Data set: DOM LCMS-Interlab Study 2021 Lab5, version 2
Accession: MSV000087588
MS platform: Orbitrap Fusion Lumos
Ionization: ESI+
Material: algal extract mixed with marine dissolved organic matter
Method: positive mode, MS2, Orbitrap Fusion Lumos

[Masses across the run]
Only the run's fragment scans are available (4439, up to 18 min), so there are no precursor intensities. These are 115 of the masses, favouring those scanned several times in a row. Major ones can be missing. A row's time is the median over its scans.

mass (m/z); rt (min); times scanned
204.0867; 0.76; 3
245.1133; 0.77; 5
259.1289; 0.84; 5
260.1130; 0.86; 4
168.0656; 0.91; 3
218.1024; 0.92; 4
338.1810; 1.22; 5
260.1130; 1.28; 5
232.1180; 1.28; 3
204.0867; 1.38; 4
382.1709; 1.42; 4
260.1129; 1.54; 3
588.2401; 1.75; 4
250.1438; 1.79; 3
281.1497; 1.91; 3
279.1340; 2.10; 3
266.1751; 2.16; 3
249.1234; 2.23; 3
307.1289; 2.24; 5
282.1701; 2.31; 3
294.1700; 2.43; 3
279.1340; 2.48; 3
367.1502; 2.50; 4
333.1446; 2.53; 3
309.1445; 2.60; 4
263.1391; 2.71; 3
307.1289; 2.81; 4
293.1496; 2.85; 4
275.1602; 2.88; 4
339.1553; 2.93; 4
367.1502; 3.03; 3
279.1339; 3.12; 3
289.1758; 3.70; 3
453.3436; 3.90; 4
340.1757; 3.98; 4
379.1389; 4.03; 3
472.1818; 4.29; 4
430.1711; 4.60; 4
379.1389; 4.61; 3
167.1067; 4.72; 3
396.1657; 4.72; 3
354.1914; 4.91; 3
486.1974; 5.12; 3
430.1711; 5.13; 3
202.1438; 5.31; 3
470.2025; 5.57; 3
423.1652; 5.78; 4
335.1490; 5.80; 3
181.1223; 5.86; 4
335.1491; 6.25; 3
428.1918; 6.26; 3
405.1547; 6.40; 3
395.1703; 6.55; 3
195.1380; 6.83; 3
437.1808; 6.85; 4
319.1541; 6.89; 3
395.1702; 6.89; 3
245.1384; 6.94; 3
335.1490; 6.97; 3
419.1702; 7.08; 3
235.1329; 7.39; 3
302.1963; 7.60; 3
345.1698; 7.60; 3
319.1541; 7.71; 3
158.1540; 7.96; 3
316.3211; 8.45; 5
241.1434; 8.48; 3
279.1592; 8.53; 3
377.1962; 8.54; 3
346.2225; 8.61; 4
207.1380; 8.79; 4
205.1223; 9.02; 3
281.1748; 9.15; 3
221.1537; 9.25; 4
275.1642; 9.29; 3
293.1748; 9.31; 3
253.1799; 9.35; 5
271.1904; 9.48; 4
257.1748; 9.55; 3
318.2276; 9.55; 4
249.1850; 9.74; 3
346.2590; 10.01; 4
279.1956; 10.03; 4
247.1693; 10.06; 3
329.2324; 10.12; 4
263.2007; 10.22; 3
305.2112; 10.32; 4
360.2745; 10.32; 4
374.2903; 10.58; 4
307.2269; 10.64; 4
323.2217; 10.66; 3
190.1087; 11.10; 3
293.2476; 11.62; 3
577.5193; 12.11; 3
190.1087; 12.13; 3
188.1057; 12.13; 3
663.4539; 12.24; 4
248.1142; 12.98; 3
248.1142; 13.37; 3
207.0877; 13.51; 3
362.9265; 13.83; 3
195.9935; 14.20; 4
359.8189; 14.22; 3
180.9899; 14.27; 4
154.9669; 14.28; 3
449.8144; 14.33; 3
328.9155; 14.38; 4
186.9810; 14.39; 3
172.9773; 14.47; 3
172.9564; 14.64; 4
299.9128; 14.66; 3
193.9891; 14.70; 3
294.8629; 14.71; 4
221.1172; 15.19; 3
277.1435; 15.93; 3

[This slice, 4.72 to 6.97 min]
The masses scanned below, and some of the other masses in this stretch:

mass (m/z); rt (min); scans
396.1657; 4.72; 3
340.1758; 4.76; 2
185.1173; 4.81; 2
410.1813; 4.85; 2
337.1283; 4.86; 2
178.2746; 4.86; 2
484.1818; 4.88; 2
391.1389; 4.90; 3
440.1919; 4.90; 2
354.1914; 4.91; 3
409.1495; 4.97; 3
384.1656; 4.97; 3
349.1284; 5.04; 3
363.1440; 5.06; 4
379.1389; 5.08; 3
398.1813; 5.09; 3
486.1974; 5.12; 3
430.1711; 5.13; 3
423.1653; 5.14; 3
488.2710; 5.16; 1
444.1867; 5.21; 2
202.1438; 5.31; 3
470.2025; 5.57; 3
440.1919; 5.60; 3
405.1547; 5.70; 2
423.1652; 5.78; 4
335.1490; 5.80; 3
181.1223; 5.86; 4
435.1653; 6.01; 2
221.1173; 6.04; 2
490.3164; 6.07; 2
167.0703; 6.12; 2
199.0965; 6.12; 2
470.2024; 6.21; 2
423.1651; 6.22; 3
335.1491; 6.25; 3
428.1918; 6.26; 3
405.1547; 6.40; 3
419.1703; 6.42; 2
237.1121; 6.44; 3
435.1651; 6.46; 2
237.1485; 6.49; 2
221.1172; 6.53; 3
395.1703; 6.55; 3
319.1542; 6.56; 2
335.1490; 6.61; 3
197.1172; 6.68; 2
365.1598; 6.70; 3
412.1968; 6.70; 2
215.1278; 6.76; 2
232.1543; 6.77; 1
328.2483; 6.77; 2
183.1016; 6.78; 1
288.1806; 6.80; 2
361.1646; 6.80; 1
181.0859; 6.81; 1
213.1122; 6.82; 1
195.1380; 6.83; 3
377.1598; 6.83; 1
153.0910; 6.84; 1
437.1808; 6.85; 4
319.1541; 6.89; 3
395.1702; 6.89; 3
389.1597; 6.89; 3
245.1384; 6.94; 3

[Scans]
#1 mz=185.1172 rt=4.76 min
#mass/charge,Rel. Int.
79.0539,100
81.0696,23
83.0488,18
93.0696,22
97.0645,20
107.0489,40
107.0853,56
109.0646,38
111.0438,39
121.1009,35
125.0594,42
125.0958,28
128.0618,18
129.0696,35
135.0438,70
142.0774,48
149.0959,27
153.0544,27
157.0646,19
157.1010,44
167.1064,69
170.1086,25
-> Ion C10H17O3+, likely [M+H]+ of C10H16O3; structure open.
Peak assignments:
  167.1064 C10H15O2+ (H2O lost)
  149.0959 C10H13O+ (2 H2O lost)
  125.0958 C8H13O+ (C2H4O2 lost)
  125.0594 C7H9O2+ (C3H8O lost)
  121.1009 C9H13+ (CH2O2 + H2O lost)
  111.0438 C6H7O2+ (C4H10O lost)
  109.0646 C7H9O+ (C3H8O2 lost)
  107.0853 C8H11+ (C2H6O3 lost)
  107.0489 C7H7O+
  97.0645 C6H9O+ (C4H8O2 lost)
  93.0696 C7H9+ (C3H8O3 lost)
  83.0488 C5H7O+
  81.0696 C6H9+
  79.0539 C6H7+

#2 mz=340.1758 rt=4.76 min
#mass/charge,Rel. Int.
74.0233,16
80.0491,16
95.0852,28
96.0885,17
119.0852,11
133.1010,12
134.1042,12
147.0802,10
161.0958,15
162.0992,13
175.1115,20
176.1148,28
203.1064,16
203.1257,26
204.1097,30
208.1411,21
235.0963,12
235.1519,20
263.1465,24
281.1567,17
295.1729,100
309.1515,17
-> The ion is C17H26NO6+. This scan alone may not settle the call. Some main peaks are unassigned, so the spectrum may be mixed.

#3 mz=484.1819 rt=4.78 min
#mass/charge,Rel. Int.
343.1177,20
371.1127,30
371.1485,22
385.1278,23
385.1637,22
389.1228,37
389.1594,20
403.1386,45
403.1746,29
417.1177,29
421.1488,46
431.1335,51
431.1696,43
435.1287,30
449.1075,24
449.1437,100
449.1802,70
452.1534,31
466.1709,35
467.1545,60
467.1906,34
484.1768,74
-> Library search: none. No confident formula. Precursor loses NH3 to 467.1545, H2O to 466.1709, CH4O to 452.1534, H2O + NH3 to 449.1437.

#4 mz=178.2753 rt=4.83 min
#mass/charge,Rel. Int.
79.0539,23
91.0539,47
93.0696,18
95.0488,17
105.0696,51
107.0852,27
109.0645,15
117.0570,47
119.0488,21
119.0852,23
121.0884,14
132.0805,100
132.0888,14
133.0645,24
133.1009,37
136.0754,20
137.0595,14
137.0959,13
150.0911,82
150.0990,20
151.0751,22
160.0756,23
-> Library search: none. No confident formula.

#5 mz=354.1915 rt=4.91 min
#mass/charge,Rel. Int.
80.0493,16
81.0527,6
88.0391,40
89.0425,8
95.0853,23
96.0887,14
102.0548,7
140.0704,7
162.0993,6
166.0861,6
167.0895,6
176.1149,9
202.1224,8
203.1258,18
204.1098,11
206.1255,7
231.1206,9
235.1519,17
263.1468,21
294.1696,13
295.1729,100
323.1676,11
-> Ion formula probably C18H28NO6+.

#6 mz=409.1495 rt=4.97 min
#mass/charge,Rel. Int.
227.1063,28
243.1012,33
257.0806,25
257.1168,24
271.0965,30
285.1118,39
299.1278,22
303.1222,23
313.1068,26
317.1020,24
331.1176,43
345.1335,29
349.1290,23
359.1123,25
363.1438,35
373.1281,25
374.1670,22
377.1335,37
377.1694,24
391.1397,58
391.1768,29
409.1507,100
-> Ion C20H25O9+, likely [M+H]+ of C20H24O9; structure open.
Peak assignments:
  409.1507 C20H25O9+ (precursor)
  373.1281 C20H21O7+ (2 H2O lost)
  363.1438 C19H23O7+ (CH2O2 lost)
  359.1123 C19H19O7+
  331.1176 C18H19O6+ (C2H6O3 lost)
  317.1020 C17H17O6+ (C3H8O3 lost)
  313.1068 C18H17O5+
  303.1222 C17H19O5+
  299.1278 C18H19O4+
  285.1118 C17H17O4+
  271.0965 C16H15O4+
  257.1168 C16H17O3+
  257.0806 C15H13O4+
  243.1012 C15H15O3+
  227.1063 C15H15O2+

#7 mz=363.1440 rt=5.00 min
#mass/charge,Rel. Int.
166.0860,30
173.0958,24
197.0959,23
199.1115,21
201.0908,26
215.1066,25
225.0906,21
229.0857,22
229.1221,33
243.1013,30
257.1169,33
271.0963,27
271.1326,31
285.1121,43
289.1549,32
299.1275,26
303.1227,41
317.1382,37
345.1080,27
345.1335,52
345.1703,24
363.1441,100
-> Ion C19H23O7+, likely [M+H]+ of C19H22O7; structure open.
Peak assignments:
  363.1441 C19H23O7+ (precursor)
  317.1382 C18H21O5+ (CH2O2 lost)
  303.1227 C17H19O5+ (C2H4O2 lost)
  299.1275 C18H19O4+ (CH2O2 + H2O lost)
  285.1121 C17H17O4+ (C2H6O3 lost)
  271.1326 C17H19O3+ (C2H4O4 lost)
  271.0963 C16H15O4+ (C3H8O3 lost)
  257.1169 C16H17O3+
  243.1013 C15H15O3+
  229.1221 C15H17O2+
  229.0857 C14H13O3+
  225.0906 C15H13O2+
  215.1066 C14H15O2+
  201.0908 C13H13O2+
  199.1115 C14H15O+
  197.0959 C14H13O+
  173.0958 C12H13O+

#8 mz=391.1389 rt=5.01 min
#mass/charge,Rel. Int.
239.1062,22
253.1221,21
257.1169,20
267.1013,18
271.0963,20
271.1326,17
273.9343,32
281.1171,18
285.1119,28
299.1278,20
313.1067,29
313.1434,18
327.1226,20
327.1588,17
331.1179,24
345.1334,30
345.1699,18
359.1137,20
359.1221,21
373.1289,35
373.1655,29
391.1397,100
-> Appears at about the same time as scan 6, and together they fit one molecule, C20H24O9, as [M+H]+ there and [M+H-H2O]+ here. So this ion is probably C20H23O8+.
Possible structures for C20H22O8 [M+H]+ (probability):
  COC(=O)C(C)c1oc(=O)cc2c1CC1OC(=O)C3(C)C(O)C4OC4C2(C)C13: 0.11
  none of these: 0.89
Peak assignments:
  391.1397 C20H23O8+ (precursor)
  345.1334 C19H21O6+ (CH2O2 lost)
  327.1226 C19H19O5+ (CH2O2 + H2O lost)
  313.1434 C19H21O4+ (CH2O4 lost)
  313.1067 C18H17O5+ (C2H6O3 lost)
  299.1278 C18H19O4+ (C2H4O4 lost)
  285.1119 C17H17O4+
  281.1171 C18H17O3+
  271.1326 C17H19O3+
  271.0963 C16H15O4+
  267.1013 C17H15O3+
  257.1169 C16H17O3+
  253.1221 C17H17O2+
  239.1062 C16H15O2+

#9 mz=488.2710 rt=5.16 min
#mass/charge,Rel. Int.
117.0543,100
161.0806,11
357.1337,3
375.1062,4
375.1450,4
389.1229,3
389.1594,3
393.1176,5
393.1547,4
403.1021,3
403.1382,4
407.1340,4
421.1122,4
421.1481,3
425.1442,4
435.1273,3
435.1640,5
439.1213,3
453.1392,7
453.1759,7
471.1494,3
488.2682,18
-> Ion C20H42NO12+, likely [M+NH4]+ of C20H38O12; structure open. This scan alone may not settle the call.
Possible structures for C20H38O12 [M+NH4]+ (probability):
  COC(=O)COCCOCCOCCOCCOCCOCCOCCOCC(=O)OC: 0.09
  O=C(O)CCOCCOCCOCCOCCOCCOCCOCCOCCC(=O)O: 0.05
  none of these: 0.86
Peak assignments:
  488.2682 C20H42NO12+ (precursor)
  161.0806 C7H13O4+
  117.0543 C5H9O3+

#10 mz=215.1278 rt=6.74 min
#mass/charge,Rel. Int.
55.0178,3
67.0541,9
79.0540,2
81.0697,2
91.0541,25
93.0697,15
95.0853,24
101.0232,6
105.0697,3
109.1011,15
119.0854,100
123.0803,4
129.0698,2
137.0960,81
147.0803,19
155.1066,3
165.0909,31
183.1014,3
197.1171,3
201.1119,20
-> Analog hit: 10-Methoxy-10-oxodecanoic acid | COC(=O)CCCCCCCCC(=O)O | [M+H]+ | delta -2.0157 | -H2. Formula C11H18O4, [M+H]+. Probably two fewer hydrogens (one more ring or double bond); the site is not known. The link is tentative.
Peak assignments:
  201.1119 C10H17O4+ (CH2 lost)
  183.1014 C10H15O3+ (CH4O lost)
  165.0909 C10H13O2+
  147.0803 C10H11O+
  137.0960 C9H13O+ (C2H6O3 lost)
  129.0698 C10H9+
  119.0854 C9H11+
  109.1011 C8H13+
  105.0697 C8H9+
  95.0853 C7H11+
  93.0697 C7H9+
  91.0541 C7H7+
  81.0697 C6H9+
  79.0540 C6H7+
  67.0541 C5H7+
  55.0178 C3H3O+

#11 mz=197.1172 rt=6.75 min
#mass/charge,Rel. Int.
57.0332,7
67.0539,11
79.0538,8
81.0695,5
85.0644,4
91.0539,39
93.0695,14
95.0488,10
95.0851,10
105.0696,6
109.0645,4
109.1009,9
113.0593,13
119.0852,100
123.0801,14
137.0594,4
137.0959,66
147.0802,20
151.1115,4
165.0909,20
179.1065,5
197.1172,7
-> The ion is C11H17O3+.
Peak assignments:
  197.1172 C11H17O3+ (precursor)
  179.1065 C11H15O2+ (H2O lost)
  165.0909 C10H13O2+ (CH4O lost)
  147.0802 C10H11O+
  137.0959 C9H13O+ (C2H4O2 lost)
  123.0801 C8H11O+ (C3H6O2 lost)
  119.0852 C9H11+ (C2H6O3 lost)
  113.0593 C6H9O2+ (C5H8O lost)
  109.1009 C8H13+ (C3H4O3 lost)
  105.0696 C8H9+ (C3H8O3 lost)
  95.0851 C7H11+
  95.0488 C6H7O+
  93.0695 C7H9+
  91.0539 C7H7+
  81.0695 C6H9+
  79.0538 C6H7+
  67.0539 C5H7+
  57.0332 C3H5O+

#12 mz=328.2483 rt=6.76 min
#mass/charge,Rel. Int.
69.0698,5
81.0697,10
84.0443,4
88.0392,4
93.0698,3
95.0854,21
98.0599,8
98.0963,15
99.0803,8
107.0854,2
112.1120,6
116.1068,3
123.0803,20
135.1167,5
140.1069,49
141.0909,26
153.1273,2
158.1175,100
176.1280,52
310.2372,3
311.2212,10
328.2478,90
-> [M+H]+ of C18H33NO4; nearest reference CC(C)CC1NC(=O)CCCCCCCC(C)OC(=O)CC1O, or a close isomer.
Peak assignments:
  328.2478 C18H34NO4+ (precursor)
  310.2372 C18H32NO3+ (H2O lost)
  176.1280 C8H18NO3+
  158.1175 C8H16NO2+
  140.1069 C8H14NO+
  135.1167 C10H15+
  123.0803 C8H11O+
  116.1068 C6H14NO+
  112.1120 C7H14N+
  107.0854 C8H11+

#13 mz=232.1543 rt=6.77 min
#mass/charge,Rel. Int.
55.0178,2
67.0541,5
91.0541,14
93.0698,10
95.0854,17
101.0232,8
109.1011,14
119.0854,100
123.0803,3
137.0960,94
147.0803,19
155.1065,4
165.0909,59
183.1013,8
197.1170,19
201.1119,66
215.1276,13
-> Comes out with scan 10, and the two masses fit one molecule, C11H18O4, as [M+H]+ there and [M+NH4]+ here. That would make the ion C11H22NO4+.
Peak assignments:
  215.1276 C11H19O4+ (NH3 lost)
  201.1119 C10H17O4+ (CH5N lost)
  197.1170 C11H17O3+ (H2O + NH3 lost)
  183.1013 C10H15O3+
  165.0909 C10H13O2+
  155.1065 C9H15O2+ (C2H7NO2 lost)
  147.0803 C10H11O+
  137.0960 C9H13O+
  119.0854 C9H11+
  109.1011 C8H13+
  101.0232 C4H5O3+
  95.0854 C7H11+
  93.0698 C7H9+
  91.0541 C7H7+
  67.0541 C5H7+

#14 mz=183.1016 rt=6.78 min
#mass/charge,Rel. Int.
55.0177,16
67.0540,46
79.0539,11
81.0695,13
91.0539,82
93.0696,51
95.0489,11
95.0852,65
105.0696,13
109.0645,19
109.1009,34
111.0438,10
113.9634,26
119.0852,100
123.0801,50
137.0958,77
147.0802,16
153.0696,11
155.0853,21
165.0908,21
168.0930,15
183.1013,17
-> The ion is C10H15O3+.
Peak assignments:
  183.1013 C10H15O3+ (precursor)
  165.0908 C10H13O2+ (H2O lost)
  147.0802 C10H11O+ (2 H2O lost)
  137.0958 C9H13O+ (CH2O2 lost)
  123.0801 C8H11O+ (C2H4O2 lost)
  119.0852 C9H11+ (CH2O2 + H2O lost)
  111.0438 C6H7O2+ (C4H8O lost)
  109.1009 C8H13+ (C2H2O3 lost)
  109.0645 C7H9O+ (C3H6O2 lost)
  105.0696 C8H9+ (C2H6O3 lost)
  95.0852 C7H11+ (C3H4O3 lost)
  95.0489 C6H7O+ (C4H8O2 lost)
  93.0696 C7H9+ (C3H6O3 lost)
  91.0539 C7H7+ (C3H8O3 lost)
  81.0695 C6H9+
  79.0539 C6H7+
  67.0540 C5H7+
  55.0177 C3H3O+

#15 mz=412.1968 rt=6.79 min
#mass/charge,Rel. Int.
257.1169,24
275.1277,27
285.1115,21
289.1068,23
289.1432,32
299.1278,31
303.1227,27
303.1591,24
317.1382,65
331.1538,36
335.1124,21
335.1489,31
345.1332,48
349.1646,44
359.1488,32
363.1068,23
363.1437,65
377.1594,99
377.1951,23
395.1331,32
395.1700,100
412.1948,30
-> Ion C20H30NO8+, likely [M+NH4]+ of C20H26O8; structure open.
Peak assignments:
  412.1948 C20H30NO8+ (precursor)
  395.1700 C20H27O8+ (NH3 lost)
  377.1594 C20H25O7+ (H2O + NH3 lost)
  363.1437 C19H23O7+
  359.1488 C20H23O6+ (2 H2O + NH3 lost)
  349.1646 C19H25O6+ (CH5NO2 lost)
  345.1332 C19H21O6+
  335.1489 C18H23O6+ (C2H7NO2 lost)
  335.1124 C17H19O7+
  331.1538 C19H23O5+
  317.1382 C18H21O5+
  303.1591 C18H23O4+
  303.1227 C17H19O5+
  299.1278 C18H19O4+
  289.1432 C17H21O4+
  285.1115 C17H17O4+
  275.1277 C16H19O4+

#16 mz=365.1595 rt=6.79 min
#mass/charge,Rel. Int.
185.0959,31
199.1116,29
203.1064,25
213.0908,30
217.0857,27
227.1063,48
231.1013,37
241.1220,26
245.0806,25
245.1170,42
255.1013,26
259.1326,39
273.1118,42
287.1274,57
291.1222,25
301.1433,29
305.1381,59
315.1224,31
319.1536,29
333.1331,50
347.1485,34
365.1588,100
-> Ion C19H25O7+, likely [M+H]+ of C19H24O7; structure open.
Peak assignments:
  365.1588 C19H25O7+ (precursor)
  347.1485 C19H23O6+ (H2O lost)
  333.1331 C18H21O6+ (CH4O lost)
  319.1536 C18H23O5+ (CH2O2 lost)
  315.1224 C18H19O5+
  305.1381 C17H21O5+ (C2H4O2 lost)
  301.1433 C18H21O4+ (CH2O2 + H2O lost)
  291.1222 C16H19O5+ (C3H6O2 lost)
  287.1274 C17H19O4+ (C2H6O3 lost)
  273.1118 C16H17O4+ (C3H8O3 lost)
  259.1326 C16H19O3+
  255.1013 C16H15O3+
  245.1170 C15H17O3+
  245.0806 C14H13O4+
  241.1220 C16H17O2+
  231.1013 C14H15O3+
  227.1063 C15H15O2+
  217.0857 C13H13O3+
  213.0908 C14H13O2+
  203.1064 C13H15O2+
  199.1116 C14H15O+
  185.0959 C13H13O+

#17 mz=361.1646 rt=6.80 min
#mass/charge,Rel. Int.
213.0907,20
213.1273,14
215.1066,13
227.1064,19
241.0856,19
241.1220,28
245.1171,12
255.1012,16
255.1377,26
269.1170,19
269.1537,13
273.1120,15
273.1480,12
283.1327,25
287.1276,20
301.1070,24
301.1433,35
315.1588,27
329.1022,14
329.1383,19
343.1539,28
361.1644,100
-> The ion is C20H25O6+. May be an in-source fragment.
Peak assignments:
  361.1644 C20H25O6+ (precursor)
  343.1539 C20H23O5+ (H2O lost)
  329.1383 C19H21O5+ (CH4O lost)
  315.1588 C19H23O4+ (CH2O2 lost)
  301.1433 C18H21O4+ (C2H4O2 lost)
  301.1070 C17H17O5+ (C3H8O lost)
  287.1276 C17H19O4+ (C3H6O2 lost)
  283.1327 C18H19O3+ (C2H6O3 lost)
  273.1480 C17H21O3+ (C3H4O3 lost)
  273.1120 C16H17O4+ (C4H8O2 lost)
  269.1537 C18H21O2+ (C2H4O4 lost)
  269.1170 C17H17O3+ (C3H8O3 lost)
  255.1377 C17H19O2+
  255.1012 C16H15O3+
  245.1171 C15H17O3+
  241.1220 C16H17O2+
  241.0856 C15H13O3+
  227.1064 C15H15O2+
  215.1066 C14H15O2+
  213.1273 C15H17O+
  213.0907 C14H13O2+

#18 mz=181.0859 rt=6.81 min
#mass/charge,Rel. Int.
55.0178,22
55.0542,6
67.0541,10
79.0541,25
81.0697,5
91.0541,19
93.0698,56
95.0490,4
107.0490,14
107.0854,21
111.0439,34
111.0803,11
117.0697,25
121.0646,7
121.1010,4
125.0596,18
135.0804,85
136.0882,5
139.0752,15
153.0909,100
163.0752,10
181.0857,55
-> The ion is C10H13O3+.
Peak assignments:
  181.0857 C10H13O3+ (precursor)
  163.0752 C10H11O2+ (H2O lost)
  153.0909 C9H13O2+ (CO lost)
  139.0752 C8H11O2+ (C2H2O lost)
  135.0804 C9H11O+ (CH2O2 lost)
  125.0596 C7H9O2+ (C3H4O lost)
  121.0646 C8H9O+ (C2H4O2 lost)
  117.0697 C9H9+ (CH2O2 + H2O lost)
  111.0803 C7H11O+ (C3H2O2 lost)
  111.0439 C6H7O2+ (C4H6O lost)
  107.0854 C8H11+ (C2H2O3 lost)
  107.0490 C7H7O+ (C3H6O2 lost)
  95.0490 C6H7O+ (C4H6O2 lost)
  93.0698 C7H9+ (C3H4O3 lost)
  91.0541 C7H7+ (C3H6O3 lost)
  81.0697 C6H9+
  79.0541 C6H7+
  67.0541 C5H7+
  55.0542 C4H7+
  55.0178 C3H3O+

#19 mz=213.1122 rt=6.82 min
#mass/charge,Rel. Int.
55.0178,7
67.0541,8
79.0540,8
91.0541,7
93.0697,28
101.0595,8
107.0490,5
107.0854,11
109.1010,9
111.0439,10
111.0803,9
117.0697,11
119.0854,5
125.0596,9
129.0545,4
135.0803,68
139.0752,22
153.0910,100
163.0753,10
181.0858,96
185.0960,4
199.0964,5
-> The ion is C11H17O4+.
Peak assignments:
  199.0964 C10H15O4+ (CH2 lost)
  181.0858 C10H13O3+ (CH4O lost)
  163.0753 C10H11O2+
  153.0910 C9H13O2+ (C2H4O2 lost)
  139.0752 C8H11O2+ (C3H6O2 lost)
  135.0803 C9H11O+ (C2H6O3 lost)
  125.0596 C7H9O2+ (C4H8O2 lost)
  119.0854 C9H11+ (C2H6O4 lost)
  117.0697 C9H9+
  111.0803 C7H11O+
  111.0439 C6H7O2+
  109.1010 C8H13+
  107.0854 C8H11+
  107.0490 C7H7O+
  101.0595 C5H9O2+
  93.0697 C7H9+
  91.0541 C7H7+
  79.0540 C6H7+
  67.0541 C5H7+
  55.0178 C3H3O+

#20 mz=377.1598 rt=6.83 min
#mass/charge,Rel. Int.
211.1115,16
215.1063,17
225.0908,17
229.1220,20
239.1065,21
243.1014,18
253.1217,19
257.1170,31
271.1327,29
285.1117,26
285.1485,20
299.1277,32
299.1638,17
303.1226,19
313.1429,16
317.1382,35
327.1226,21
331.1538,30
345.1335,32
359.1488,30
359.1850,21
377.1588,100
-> The ion is C20H25O7+.
Peak assignments:
  377.1588 C20H25O7+ (precursor)
  359.1488 C20H23O6+ (H2O lost)
  331.1538 C19H23O5+ (CH2O2 lost)
  327.1226 C19H19O5+
  317.1382 C18H21O5+ (C2H4O2 lost)
  313.1429 C19H21O4+ (CH2O2 + H2O lost)
  303.1226 C17H19O5+ (C3H6O2 lost)
  299.1638 C19H23O3+ (CH2O4 lost)
  299.1277 C18H19O4+ (C2H6O3 lost)
  285.1485 C18H21O3+ (C2H4O4 lost)
  285.1117 C17H17O4+ (C3H8O3 lost)
  271.1327 C17H19O3+
  257.1170 C16H17O3+
  253.1217 C17H17O2+
  243.1014 C15H15O3+
  239.1065 C16H15O2+
  229.1220 C15H17O2+
  225.0908 C15H13O2+
  215.1063 C14H15O2+
  211.1115 C15H15O+

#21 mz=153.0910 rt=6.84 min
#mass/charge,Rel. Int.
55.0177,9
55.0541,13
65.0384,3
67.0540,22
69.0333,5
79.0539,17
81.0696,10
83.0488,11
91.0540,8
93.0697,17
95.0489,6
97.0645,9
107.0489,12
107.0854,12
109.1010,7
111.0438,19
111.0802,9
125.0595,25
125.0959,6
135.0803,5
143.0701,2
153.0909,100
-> The ion is C9H13O2+.
Peak assignments:
  153.0909 C9H13O2+ (precursor)
  135.0803 C9H11O+ (H2O lost)
  125.0959 C8H13O+ (CO lost)
  125.0595 C7H9O2+ (C2H4 lost)
  111.0802 C7H11O+ (C2H2O lost)
  111.0438 C6H7O2+ (C3H6 lost)
  109.1010 C8H13+ (CO2 lost)
  107.0854 C8H11+ (CH2O2 lost)
  107.0489 C7H7O+ (C2H6O lost)
  97.0645 C6H9O+ (C3H4O lost)
  95.0489 C6H7O+ (C3H6O lost)
  93.0697 C7H9+ (C2H4O2 lost)
  91.0540 C7H7+ (C2H6O2 lost)
  83.0488 C5H7O+ (C4H6O lost)
  81.0696 C6H9+ (C3H4O2 lost)
  79.0539 C6H7+ (C3H6O2 lost)
  69.0333 C4H5O+ (C5H8O lost)
  67.0540 C5H7+ (C4H6O2 lost)
  65.0384 C5H5+ (C4H8O2 lost)
  55.0541 C4H7+ (C5H6O2 lost)
  55.0177 C3H3O+ (C6H10O lost)

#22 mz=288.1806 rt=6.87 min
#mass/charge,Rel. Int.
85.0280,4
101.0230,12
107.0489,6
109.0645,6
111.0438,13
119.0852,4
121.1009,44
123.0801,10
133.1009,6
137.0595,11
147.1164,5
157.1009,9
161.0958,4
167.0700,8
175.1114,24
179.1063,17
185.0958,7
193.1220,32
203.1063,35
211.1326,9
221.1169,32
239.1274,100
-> The ion is C14H26NO5+.
Peak assignments:
  239.1274 C13H19O4+
  221.1169 C13H17O3+
  211.1326 C12H19O3+ (C2H7NO2 lost)
  203.1063 C13H15O2+
  193.1220 C12H17O2+
  185.0958 C13H13O+
  179.1063 C11H15O2+
  175.1114 C12H15O+
  161.0958 C11H13O+
  157.1009 C12H13+
  147.1164 C11H15+
  137.0595 C8H9O2+
  133.1009 C10H13+
  123.0801 C8H11O+
  121.1009 C9H13+
  119.0852 C9H11+
  111.0438 C6H7O2+
  109.0645 C7H9O+
  107.0489 C7H7O+
  101.0230 C4H5O3+
  85.0280 C4H5O2+

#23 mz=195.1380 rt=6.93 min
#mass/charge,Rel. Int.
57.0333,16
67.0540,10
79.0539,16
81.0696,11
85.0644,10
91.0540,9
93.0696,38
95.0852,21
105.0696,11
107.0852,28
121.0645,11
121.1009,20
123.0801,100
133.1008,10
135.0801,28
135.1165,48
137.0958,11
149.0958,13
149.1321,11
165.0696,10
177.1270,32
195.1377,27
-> The ion is C12H19O2+.
Peak assignments:
  195.1377 C12H19O2+ (precursor)
  177.1270 C12H17O+ (H2O lost)
  149.1321 C11H17+ (CH2O2 lost)
  149.0958 C10H13O+ (C2H6O lost)
  137.0958 C9H13O+ (C3H6O lost)
  135.1165 C10H15+ (C2H4O2 lost)
  135.0801 C9H11O+ (C3H8O lost)
  133.1008 C10H13+ (C2H6O2 lost)
  123.0801 C8H11O+ (C4H8O lost)
  121.1009 C9H13+ (C3H6O2 lost)
  121.0645 C8H9O+ (C4H10O lost)
  107.0852 C8H11+ (C4H8O2 lost)
  105.0696 C8H9+ (C4H10O2 lost)
  95.0852 C7H11+
  93.0696 C7H9+
  91.0540 C7H7+
  85.0644 C5H9O+
  81.0696 C6H9+
  79.0539 C6H7+
  67.0540 C5H7+
  57.0333 C3H5O+

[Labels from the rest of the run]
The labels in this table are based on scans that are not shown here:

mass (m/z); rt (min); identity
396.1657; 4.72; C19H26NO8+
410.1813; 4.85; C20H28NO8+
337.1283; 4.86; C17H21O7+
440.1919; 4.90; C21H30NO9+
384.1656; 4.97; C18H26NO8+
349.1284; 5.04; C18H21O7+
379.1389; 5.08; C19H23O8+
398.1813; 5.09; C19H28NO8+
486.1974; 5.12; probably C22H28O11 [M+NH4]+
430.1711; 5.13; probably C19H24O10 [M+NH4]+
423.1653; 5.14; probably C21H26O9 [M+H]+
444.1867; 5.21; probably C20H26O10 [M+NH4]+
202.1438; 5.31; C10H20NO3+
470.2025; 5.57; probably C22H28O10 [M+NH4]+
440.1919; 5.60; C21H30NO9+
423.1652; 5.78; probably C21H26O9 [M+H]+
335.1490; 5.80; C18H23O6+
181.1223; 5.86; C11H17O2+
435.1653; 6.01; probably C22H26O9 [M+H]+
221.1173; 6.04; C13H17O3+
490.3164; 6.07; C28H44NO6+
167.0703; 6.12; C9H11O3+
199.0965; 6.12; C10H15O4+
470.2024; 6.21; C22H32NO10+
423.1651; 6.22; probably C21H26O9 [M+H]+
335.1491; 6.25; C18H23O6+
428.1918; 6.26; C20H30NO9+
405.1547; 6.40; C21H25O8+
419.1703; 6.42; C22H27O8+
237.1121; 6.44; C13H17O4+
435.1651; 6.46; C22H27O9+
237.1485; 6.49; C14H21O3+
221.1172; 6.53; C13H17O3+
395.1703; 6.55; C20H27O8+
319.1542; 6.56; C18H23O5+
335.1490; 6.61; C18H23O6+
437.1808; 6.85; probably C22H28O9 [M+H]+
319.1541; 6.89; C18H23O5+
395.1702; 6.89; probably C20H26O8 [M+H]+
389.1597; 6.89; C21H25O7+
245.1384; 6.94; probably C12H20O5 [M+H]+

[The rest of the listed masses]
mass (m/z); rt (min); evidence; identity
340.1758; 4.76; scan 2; probably C17H26NO6+ (the spectrum may be mixed)
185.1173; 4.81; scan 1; probably C10H16O3 [M+H]+
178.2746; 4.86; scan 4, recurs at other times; unknown (perhaps background, or a peak's tail)
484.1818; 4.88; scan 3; unknown
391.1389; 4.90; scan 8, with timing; probably [M+H-H2O]+ of the molecule that gives 409.1495 (C20H24O9)
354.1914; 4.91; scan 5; tentatively C18H28NO6+
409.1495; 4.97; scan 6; probably C20H24O9 [M+H]+
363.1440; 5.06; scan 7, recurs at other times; probably C19H22O7 [M+H]+ (perhaps background, or a peak's tail)
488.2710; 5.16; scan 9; probably C20H38O12 [M+NH4]+
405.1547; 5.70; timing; probably [M+H-H2O]+ of the molecule that gives 423.1652 (C21H26O9)
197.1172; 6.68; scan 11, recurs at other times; C11H17O3+ (perhaps background, or a peak's tail)
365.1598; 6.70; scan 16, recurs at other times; probably C19H24O7 [M+H]+ (perhaps background, or a peak's tail)
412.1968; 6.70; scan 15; probably C20H26O8 [M+NH4]+
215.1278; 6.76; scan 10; probably C11H18O4 [M+H]+
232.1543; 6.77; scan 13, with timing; probably [M+NH4]+ of the molecule that gives 215.1278 (C11H18O4)
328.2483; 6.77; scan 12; tentatively CC(C)CC1NC(=O)CCCCCCCC(C)OC(=O)CC1O or an isomer, C18H33NO4 [M+H]+
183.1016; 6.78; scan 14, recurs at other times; C10H15O3+ (perhaps background, or a peak's tail)
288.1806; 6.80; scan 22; C14H26NO5+
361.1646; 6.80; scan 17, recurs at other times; C20H25O6+ (perhaps background, or a peak's tail)
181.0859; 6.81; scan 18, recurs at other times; C10H13O3+ (perhaps background, or a peak's tail)
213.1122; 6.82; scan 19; C11H17O4+
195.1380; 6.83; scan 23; C12H19O2+
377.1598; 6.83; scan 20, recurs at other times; C20H25O7+ (perhaps background, or a peak's tail)
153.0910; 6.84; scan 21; C9H13O2+

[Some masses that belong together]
- At 4.97 min, 2 masses probably come from one molecule, C20H24O9: 409.1495 [M+H]+ and 391.1389 [M+H-H2O]+.
- At 5.78 min, 2 masses probably come from one molecule, C21H26O9: 423.1652 [M+H]+ and 405.1547 [M+H-H2O]+.
- At 6.76 min, 2 masses probably come from one molecule, C11H18O4: 215.1278 [M+H]+ and 232.1543 [M+NH4]+.